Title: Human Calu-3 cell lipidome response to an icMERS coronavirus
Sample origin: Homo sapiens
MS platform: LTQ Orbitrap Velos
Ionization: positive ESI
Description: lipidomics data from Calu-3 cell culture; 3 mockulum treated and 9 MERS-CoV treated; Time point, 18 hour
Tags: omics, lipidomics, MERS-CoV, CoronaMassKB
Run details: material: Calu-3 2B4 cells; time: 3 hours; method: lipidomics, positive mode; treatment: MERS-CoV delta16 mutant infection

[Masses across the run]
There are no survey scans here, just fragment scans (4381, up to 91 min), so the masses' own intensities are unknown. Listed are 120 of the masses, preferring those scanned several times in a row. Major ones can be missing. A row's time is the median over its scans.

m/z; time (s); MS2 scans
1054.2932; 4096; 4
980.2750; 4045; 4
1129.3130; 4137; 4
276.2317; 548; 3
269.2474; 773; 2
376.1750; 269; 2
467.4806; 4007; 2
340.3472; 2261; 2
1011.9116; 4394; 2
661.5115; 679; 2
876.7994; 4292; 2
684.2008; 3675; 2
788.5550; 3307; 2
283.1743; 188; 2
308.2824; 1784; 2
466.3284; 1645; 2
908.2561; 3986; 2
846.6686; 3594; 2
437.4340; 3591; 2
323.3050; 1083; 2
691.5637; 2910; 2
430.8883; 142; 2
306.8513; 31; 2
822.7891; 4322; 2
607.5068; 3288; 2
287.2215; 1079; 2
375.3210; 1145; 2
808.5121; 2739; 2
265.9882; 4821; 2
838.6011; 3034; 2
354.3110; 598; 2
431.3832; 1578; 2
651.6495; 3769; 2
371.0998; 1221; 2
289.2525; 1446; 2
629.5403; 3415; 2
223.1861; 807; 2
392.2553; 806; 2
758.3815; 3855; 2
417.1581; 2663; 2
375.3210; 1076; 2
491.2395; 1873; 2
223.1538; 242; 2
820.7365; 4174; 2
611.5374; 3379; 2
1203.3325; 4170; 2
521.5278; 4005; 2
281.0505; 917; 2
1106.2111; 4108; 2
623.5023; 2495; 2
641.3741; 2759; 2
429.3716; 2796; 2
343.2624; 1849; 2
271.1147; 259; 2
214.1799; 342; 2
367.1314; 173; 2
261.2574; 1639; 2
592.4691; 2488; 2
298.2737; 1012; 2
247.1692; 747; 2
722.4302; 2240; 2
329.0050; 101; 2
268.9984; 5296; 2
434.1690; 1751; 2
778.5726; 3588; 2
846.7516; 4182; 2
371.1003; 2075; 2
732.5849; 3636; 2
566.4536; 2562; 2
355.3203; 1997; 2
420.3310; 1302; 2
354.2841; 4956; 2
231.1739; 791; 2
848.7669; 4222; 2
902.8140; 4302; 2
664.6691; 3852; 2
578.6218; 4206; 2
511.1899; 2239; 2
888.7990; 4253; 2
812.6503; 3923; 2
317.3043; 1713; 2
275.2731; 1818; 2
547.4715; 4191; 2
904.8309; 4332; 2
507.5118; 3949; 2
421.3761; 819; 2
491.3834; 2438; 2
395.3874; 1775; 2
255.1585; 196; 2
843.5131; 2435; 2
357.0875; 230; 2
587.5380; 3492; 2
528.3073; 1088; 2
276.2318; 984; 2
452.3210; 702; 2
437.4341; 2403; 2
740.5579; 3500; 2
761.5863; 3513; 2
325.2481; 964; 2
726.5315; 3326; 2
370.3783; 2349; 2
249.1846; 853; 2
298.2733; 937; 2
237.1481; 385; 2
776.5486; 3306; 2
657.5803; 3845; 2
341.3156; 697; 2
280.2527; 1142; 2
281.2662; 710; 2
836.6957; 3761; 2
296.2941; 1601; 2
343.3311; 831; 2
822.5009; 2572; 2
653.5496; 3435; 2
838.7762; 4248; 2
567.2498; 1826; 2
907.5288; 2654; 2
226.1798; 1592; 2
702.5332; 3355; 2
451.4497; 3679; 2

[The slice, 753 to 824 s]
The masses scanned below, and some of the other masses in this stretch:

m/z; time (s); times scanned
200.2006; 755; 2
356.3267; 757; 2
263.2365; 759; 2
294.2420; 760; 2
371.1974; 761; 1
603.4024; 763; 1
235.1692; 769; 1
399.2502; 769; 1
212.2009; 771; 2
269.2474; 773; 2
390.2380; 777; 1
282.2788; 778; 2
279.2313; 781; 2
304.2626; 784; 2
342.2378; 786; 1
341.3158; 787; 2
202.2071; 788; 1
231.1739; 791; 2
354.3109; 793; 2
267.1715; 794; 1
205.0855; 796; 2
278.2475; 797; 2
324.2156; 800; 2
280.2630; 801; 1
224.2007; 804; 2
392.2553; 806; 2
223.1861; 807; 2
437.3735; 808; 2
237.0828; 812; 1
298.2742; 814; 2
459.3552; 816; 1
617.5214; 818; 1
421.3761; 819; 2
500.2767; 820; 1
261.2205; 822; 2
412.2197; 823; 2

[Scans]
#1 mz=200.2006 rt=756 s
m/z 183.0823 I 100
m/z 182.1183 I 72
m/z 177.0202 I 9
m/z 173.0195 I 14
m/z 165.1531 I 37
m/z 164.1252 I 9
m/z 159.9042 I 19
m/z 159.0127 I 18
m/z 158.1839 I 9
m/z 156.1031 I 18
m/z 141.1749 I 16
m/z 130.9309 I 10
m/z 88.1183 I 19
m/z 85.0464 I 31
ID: Tentative composition C12H26NO+.

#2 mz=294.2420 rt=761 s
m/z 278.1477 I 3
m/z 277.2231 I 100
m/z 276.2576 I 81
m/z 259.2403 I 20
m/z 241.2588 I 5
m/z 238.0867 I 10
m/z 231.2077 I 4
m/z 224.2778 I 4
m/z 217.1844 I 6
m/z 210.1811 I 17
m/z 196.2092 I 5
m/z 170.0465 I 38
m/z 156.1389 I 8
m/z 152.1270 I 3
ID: Tentative composition C18H32NO2+. Some main peaks are unassigned, so the spectrum may be mixed.

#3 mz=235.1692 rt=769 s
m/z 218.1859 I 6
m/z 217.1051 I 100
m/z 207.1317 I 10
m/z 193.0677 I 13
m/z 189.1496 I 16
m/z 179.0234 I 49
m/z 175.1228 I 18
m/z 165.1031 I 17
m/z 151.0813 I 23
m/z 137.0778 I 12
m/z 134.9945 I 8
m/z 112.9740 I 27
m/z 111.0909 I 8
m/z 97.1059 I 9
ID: Tentative composition C15H23O2+. A better scan would help confirm this. Some main peaks are unassigned, so the spectrum may be mixed.

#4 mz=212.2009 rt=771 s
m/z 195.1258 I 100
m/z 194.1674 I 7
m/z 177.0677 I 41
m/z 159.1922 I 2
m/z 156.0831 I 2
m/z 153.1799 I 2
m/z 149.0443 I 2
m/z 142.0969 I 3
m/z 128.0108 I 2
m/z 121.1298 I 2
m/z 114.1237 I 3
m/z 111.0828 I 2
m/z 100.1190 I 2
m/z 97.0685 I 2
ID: Ion formula C13H26NO+; adduct and structure open. A better scan would help confirm this. Some main peaks are unassigned, so the spectrum may be mixed.

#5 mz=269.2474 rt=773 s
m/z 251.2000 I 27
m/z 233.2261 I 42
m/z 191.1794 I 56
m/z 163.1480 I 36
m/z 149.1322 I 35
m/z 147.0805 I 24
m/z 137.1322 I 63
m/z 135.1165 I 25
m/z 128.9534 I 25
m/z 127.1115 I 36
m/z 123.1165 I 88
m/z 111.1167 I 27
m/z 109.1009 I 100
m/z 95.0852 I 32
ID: Ion C17H33O2+, likely [M+H]+ of C17H32O2; structure open.
Annotated peaks: 233.2261 C17H29+; 191.1794 C14H23+; 137.1322 C10H17+; 135.1165 C10H15+; 127.1115 C8H15O+; 123.1165 C9H15+; 111.1167 C8H15+; 109.1009 C8H13+; 95.0852 C7H11+

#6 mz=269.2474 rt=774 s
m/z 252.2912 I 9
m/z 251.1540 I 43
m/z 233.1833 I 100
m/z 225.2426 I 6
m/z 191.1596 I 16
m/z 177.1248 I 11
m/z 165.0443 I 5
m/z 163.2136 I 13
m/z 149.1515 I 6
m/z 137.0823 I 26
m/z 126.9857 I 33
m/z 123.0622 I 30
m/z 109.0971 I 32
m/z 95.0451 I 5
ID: Ion formula C17H33O2+; adduct and structure open. A better scan would help confirm this. Some main peaks are unassigned, so the spectrum may be mixed.

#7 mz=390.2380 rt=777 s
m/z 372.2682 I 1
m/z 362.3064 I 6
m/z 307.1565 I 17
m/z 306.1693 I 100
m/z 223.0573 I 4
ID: Tentative composition C21H32N3O4+. A better scan would help confirm this.
Annotated peaks: 307.1565 C20H21NO2+•; 306.1693 C17H24NO4+

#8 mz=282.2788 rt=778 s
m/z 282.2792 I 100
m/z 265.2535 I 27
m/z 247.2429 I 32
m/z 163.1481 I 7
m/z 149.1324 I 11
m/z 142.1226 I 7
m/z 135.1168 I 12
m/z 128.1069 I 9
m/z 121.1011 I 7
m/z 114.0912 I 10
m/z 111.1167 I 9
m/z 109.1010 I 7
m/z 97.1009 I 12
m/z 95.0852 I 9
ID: Ion formula C18H36NO+; adduct and structure open.
Annotated peaks: 282.2792 precursor; 149.1324 C11H17+; 142.1226 C8H16NO+; 135.1168 C10H15+; 128.1069 C7H14NO+; 121.1011 C9H13+; 114.0912 C6H12NO+; 111.1167 C8H15+; 109.1010 C8H13+; 97.1009 C7H13+; 95.0852 C7H11+

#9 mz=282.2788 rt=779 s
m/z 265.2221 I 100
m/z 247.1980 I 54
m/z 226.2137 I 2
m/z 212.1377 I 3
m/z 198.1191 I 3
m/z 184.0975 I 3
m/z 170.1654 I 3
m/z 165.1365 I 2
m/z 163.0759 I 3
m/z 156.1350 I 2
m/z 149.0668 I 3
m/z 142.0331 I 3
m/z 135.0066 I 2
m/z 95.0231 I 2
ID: Tentative composition C18H36NO+. A better scan would help confirm this. Some main peaks are unassigned, so the spectrum may be mixed.

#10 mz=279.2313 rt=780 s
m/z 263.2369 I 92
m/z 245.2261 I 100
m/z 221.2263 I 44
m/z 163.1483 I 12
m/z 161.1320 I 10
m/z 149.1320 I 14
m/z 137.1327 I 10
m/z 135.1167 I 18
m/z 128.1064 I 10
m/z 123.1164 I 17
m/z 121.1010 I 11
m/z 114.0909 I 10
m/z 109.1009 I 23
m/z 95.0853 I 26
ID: Ion formula C18H31O2+; adduct and structure open.

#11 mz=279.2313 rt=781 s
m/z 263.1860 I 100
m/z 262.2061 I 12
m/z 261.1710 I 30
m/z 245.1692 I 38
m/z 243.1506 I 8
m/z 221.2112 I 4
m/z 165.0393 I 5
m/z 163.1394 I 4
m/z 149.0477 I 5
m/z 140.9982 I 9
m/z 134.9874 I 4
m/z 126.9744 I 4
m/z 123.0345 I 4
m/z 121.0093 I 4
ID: Ion formula C18H31O2+; adduct and structure open. A better scan would help confirm this. Some main peaks are unassigned, so the spectrum may be mixed.

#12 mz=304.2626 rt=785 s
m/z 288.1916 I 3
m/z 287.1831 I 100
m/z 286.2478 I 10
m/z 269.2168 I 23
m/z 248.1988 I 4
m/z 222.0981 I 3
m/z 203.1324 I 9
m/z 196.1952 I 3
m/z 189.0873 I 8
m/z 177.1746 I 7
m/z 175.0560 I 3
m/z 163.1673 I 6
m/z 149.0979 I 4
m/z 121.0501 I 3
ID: Tentative composition C20H34NO+. Some main peaks are unassigned, so the spectrum may be mixed.

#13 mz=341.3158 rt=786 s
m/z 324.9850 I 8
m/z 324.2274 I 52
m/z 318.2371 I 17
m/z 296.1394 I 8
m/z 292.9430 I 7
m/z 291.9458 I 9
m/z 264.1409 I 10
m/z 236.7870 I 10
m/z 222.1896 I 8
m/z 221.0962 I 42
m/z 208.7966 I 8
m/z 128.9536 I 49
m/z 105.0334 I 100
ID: Tentative composition C20H41N2O2+. A better scan would help confirm this.

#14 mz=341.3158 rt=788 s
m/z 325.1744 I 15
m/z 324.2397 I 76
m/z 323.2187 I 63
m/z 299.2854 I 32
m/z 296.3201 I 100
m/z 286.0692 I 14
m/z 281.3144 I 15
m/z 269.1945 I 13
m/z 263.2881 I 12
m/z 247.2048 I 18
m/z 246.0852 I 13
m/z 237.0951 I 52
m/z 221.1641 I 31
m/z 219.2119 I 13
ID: Tentative composition C20H41N2O2+. A better scan would help confirm this.

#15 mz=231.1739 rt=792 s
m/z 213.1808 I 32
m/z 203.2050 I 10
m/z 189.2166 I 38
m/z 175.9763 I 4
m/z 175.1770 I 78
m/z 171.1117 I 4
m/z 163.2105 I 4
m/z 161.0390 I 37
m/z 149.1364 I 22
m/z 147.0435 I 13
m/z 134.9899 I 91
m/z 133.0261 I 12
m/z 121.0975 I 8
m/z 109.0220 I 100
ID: Ion formula C16H23O+; adduct and structure open. A better scan would help confirm this. Some main peaks are unassigned, so the spectrum may be mixed.

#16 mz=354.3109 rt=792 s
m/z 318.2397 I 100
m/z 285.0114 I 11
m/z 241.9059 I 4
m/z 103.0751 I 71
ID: Reads as siloxane background ion. A better scan would help confirm this.

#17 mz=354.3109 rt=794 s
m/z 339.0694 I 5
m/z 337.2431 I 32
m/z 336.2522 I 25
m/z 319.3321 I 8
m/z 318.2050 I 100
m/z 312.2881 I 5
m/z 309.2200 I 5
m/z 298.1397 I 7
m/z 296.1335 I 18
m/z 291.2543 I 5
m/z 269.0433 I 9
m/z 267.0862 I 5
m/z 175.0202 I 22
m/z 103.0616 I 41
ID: Reads as siloxane background ion. A better scan would help confirm this.

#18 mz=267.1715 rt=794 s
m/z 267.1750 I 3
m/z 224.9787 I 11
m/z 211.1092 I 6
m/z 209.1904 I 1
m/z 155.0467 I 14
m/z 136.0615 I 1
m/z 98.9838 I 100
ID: [M+H]+ of C12H27O4P: Tributyl phosphate, CCCCOP(=O)(OCCCC)OCCCC. Class: Organic phosphoric acids and derivatives.
Candidates for C12H27O4P [M+H]+, with the chance of each: Tributyl phosphate, CCCCOP(=O)(OCCCC)OCCCC, p=0.91; none of these, p=0.09
Annotated peaks: 211.1092 C8H20O4P+ from *OP(=O)(OCCCC)OCCCC; 155.0467 C4H12O4P+; 98.9838 H4O4P+

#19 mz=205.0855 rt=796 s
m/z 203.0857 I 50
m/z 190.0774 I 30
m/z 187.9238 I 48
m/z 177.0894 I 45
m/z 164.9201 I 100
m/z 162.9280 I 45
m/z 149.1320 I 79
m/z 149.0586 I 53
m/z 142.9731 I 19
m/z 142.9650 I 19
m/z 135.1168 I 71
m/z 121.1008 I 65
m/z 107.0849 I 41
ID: Ion formula C12H13O3+; adduct and structure open. A better scan would help confirm this.

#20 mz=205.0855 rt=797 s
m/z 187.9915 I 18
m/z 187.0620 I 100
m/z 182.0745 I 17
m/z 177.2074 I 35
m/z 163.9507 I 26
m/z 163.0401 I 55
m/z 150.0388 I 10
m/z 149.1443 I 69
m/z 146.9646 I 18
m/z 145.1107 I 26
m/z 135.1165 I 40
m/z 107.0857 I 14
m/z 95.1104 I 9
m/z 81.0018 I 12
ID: Ion formula C12H13O3+; adduct and structure open. A better scan would help confirm this. Some main peaks are unassigned, so the spectrum may be mixed.

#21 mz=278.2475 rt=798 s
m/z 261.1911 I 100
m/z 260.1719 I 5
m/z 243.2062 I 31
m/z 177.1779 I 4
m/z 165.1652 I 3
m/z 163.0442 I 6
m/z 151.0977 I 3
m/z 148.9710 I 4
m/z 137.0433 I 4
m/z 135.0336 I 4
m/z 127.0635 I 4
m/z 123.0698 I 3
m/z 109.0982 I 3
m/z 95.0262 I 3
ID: Ion formula C18H32NO+; adduct and structure open. A better scan would help confirm this. Some main peaks are unassigned, so the spectrum may be mixed.

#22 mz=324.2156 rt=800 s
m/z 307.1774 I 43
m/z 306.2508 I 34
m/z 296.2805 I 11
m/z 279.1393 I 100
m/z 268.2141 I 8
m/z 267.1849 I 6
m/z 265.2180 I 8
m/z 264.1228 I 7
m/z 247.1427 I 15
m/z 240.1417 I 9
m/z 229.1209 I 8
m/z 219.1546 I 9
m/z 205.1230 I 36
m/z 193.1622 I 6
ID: Tentative composition C18H30NO4+. Some main peaks are unassigned, so the spectrum may be mixed.

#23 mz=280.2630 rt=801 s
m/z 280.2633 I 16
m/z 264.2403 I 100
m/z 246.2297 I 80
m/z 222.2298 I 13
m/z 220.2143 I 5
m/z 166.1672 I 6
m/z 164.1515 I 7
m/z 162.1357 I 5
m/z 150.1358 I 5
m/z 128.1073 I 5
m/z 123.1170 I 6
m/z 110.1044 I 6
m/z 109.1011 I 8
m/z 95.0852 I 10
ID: Ion formula C18H34NO+; adduct and structure open. A better scan would help confirm this. Some main peaks are unassigned, so the spectrum may be mixed.

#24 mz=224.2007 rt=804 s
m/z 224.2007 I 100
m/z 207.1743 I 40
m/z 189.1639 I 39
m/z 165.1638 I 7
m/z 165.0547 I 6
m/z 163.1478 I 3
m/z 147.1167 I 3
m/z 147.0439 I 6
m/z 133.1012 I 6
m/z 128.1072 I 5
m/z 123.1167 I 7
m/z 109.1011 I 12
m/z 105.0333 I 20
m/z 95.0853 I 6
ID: Tentatively the lipid FA 14:2 amide (C14H25NO, [M+H]+).
Annotated peaks: 224.2007 precursor; 207.1743 C14H23O+; 189.1639 C14H21+; 165.1638 C12H21+; 163.1478 C12H19+; 147.1167 C11H15+; 128.1072 C7H14NO+; 123.1167 C9H15+; 109.1011 C8H13+; 95.0853 C7H11+

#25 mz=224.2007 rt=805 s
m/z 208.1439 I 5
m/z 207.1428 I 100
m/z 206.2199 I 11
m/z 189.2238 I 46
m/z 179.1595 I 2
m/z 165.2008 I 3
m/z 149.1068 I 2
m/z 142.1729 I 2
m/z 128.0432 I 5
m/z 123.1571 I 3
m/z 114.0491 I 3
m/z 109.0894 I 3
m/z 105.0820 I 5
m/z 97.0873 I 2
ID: Ion formula C14H26NO+; adduct and structure open. A better scan would help confirm this. Some main peaks are unassigned, so the spectrum may be mixed.

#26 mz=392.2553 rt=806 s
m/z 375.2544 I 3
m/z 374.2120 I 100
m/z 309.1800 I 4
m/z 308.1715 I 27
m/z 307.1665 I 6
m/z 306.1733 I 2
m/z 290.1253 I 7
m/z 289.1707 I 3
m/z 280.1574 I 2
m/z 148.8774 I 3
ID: Ion formula C21H34N3O4+; adduct and structure open. A better scan would help confirm this. Some main peaks are unassigned, so the spectrum may be mixed.

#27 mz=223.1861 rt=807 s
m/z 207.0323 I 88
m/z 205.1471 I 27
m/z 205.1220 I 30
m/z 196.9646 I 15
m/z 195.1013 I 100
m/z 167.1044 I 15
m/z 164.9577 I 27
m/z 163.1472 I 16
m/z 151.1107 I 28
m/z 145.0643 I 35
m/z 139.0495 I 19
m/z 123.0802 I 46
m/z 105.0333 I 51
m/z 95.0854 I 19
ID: Unknown.

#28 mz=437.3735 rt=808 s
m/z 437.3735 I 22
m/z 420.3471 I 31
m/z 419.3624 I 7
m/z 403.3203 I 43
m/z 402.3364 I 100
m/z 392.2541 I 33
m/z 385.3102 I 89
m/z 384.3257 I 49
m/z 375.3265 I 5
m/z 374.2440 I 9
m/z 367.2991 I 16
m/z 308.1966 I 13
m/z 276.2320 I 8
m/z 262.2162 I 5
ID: Formula candidates: C26H49N2O3+ 0.82. The first would be C26H48N2O3 as [M+H]+. Assuming C26H49N2O3+: fragment formulas: 420.3471 C26H46NO3+, 419.3624 C26H47N2O2+, 402.3364 C26H44NO2+, 384.3257 C26H42NO+, 375.3265 C25H43O2+, 276.2320 C18H30NO+, 262.2162 C17H28NO+. Neutral losses: NH3 to 420.3471, H2O + NH3 to 402.3364.

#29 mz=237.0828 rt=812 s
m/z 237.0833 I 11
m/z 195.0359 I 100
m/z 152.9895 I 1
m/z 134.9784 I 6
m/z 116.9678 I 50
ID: Reads as inorganic or metal-containing ion.

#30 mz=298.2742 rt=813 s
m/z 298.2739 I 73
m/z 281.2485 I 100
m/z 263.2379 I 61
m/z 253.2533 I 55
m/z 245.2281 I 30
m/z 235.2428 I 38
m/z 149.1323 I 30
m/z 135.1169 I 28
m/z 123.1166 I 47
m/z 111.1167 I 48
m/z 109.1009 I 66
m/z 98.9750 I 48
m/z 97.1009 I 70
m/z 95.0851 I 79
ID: Ion formula C18H36NO2+; adduct and structure open.
Candidates for C18H35NO2 [M+H]+, with the chance of each: 10-oxooctadecanamide, CCCCCCCCC(=O)CCCCCCCCC(N)=O, p=0.42; 8-(3-octyloxiran-2-yl)octanamide, CCCCCCCCC1OC1CCCCCCCC(N)=O, p=0.08; none of these, p=0.50
Annotated peaks: 298.2739 precursor; 253.2533 C17H33O+; 235.2428 C17H31+; 149.1323 C11H17+; 135.1169 C10H15+; 123.1166 C9H15+; 111.1167 C8H15+; 109.1009 C8H13+; 97.1009 C7H13+; 95.0851 C7H11+

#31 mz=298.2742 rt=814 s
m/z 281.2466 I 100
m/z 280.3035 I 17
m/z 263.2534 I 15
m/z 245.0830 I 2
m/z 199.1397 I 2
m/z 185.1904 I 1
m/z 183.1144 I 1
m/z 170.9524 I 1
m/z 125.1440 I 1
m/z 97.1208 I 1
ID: Tentative composition C18H36NO2+.
Annotated peaks: 281.2466 C18H33O2+

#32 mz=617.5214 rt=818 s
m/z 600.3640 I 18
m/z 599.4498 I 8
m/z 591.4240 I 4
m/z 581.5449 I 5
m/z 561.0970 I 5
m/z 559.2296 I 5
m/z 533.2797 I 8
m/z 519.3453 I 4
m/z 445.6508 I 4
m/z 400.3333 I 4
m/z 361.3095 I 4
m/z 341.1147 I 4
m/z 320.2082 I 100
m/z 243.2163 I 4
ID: Tentative composition C36H70N2NaO4+. Another ion of the same compound would help confirm this.

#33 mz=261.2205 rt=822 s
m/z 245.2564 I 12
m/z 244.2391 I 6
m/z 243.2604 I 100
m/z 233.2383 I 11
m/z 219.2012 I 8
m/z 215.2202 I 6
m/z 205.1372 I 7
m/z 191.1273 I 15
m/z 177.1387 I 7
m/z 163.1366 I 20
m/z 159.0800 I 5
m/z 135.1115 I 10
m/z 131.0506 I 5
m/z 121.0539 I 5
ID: Ion formula C18H29O+; adduct and structure open. A better scan would help confirm this. Some main peaks are unassigned, so the spectrum may be mixed.

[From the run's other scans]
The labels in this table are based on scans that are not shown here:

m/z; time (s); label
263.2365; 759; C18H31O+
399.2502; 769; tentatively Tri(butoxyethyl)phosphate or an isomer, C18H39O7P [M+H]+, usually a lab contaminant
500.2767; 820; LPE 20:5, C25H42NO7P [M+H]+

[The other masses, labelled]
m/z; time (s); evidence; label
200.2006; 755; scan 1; tentatively C12H26NO+
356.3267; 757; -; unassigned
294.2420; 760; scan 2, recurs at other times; tentatively C18H32NO2+ (the spectrum may be mixed) (perhaps background, or a peak's tail)
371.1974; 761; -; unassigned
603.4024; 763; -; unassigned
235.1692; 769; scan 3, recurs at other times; tentatively C15H23O2+ (the spectrum may be mixed) (perhaps background, or a peak's tail)
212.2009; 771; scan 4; probably C13H26NO+ (the spectrum may be mixed)
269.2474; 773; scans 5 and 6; probably C17H32O2 [M+H]+
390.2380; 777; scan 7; tentatively C21H32N3O4+
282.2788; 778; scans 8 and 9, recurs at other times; C18H36NO+ (perhaps background, or a peak's tail)
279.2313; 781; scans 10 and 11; probably C18H31O2+
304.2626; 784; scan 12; tentatively C20H34NO+ (the spectrum may be mixed)
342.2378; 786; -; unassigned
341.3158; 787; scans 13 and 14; tentatively C20H41N2O2+
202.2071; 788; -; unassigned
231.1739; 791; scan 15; probably C16H23O+ (the spectrum may be mixed)
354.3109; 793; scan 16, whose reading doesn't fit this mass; unassigned
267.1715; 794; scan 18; Tributyl phosphate, C12H27O4P [M+H]+, usually a lab contaminant
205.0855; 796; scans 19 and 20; probably C12H13O3+
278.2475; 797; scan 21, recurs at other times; probably C18H32NO+ (the spectrum may be mixed) (perhaps background, or a peak's tail)
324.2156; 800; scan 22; tentatively C18H30NO4+ (the spectrum may be mixed)
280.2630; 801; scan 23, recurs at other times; probably C18H34NO+ (the spectrum may be mixed) (perhaps background, or a peak's tail)
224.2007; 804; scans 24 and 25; tentatively FA 14:2 amide, C14H25NO [M+H]+
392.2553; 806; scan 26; probably C21H34N3O4+ (the spectrum may be mixed)
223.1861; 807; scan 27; unassigned
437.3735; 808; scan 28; unassigned
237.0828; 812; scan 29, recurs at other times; probably an inorganic or metal-containing ion (perhaps background, or a peak's tail)
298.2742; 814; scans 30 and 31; C18H36NO2+
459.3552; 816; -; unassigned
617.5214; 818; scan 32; tentatively C36H70N2NaO4+
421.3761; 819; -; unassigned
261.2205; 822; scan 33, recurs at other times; probably C18H29O+ (the spectrum may be mixed) (perhaps background, or a peak's tail)
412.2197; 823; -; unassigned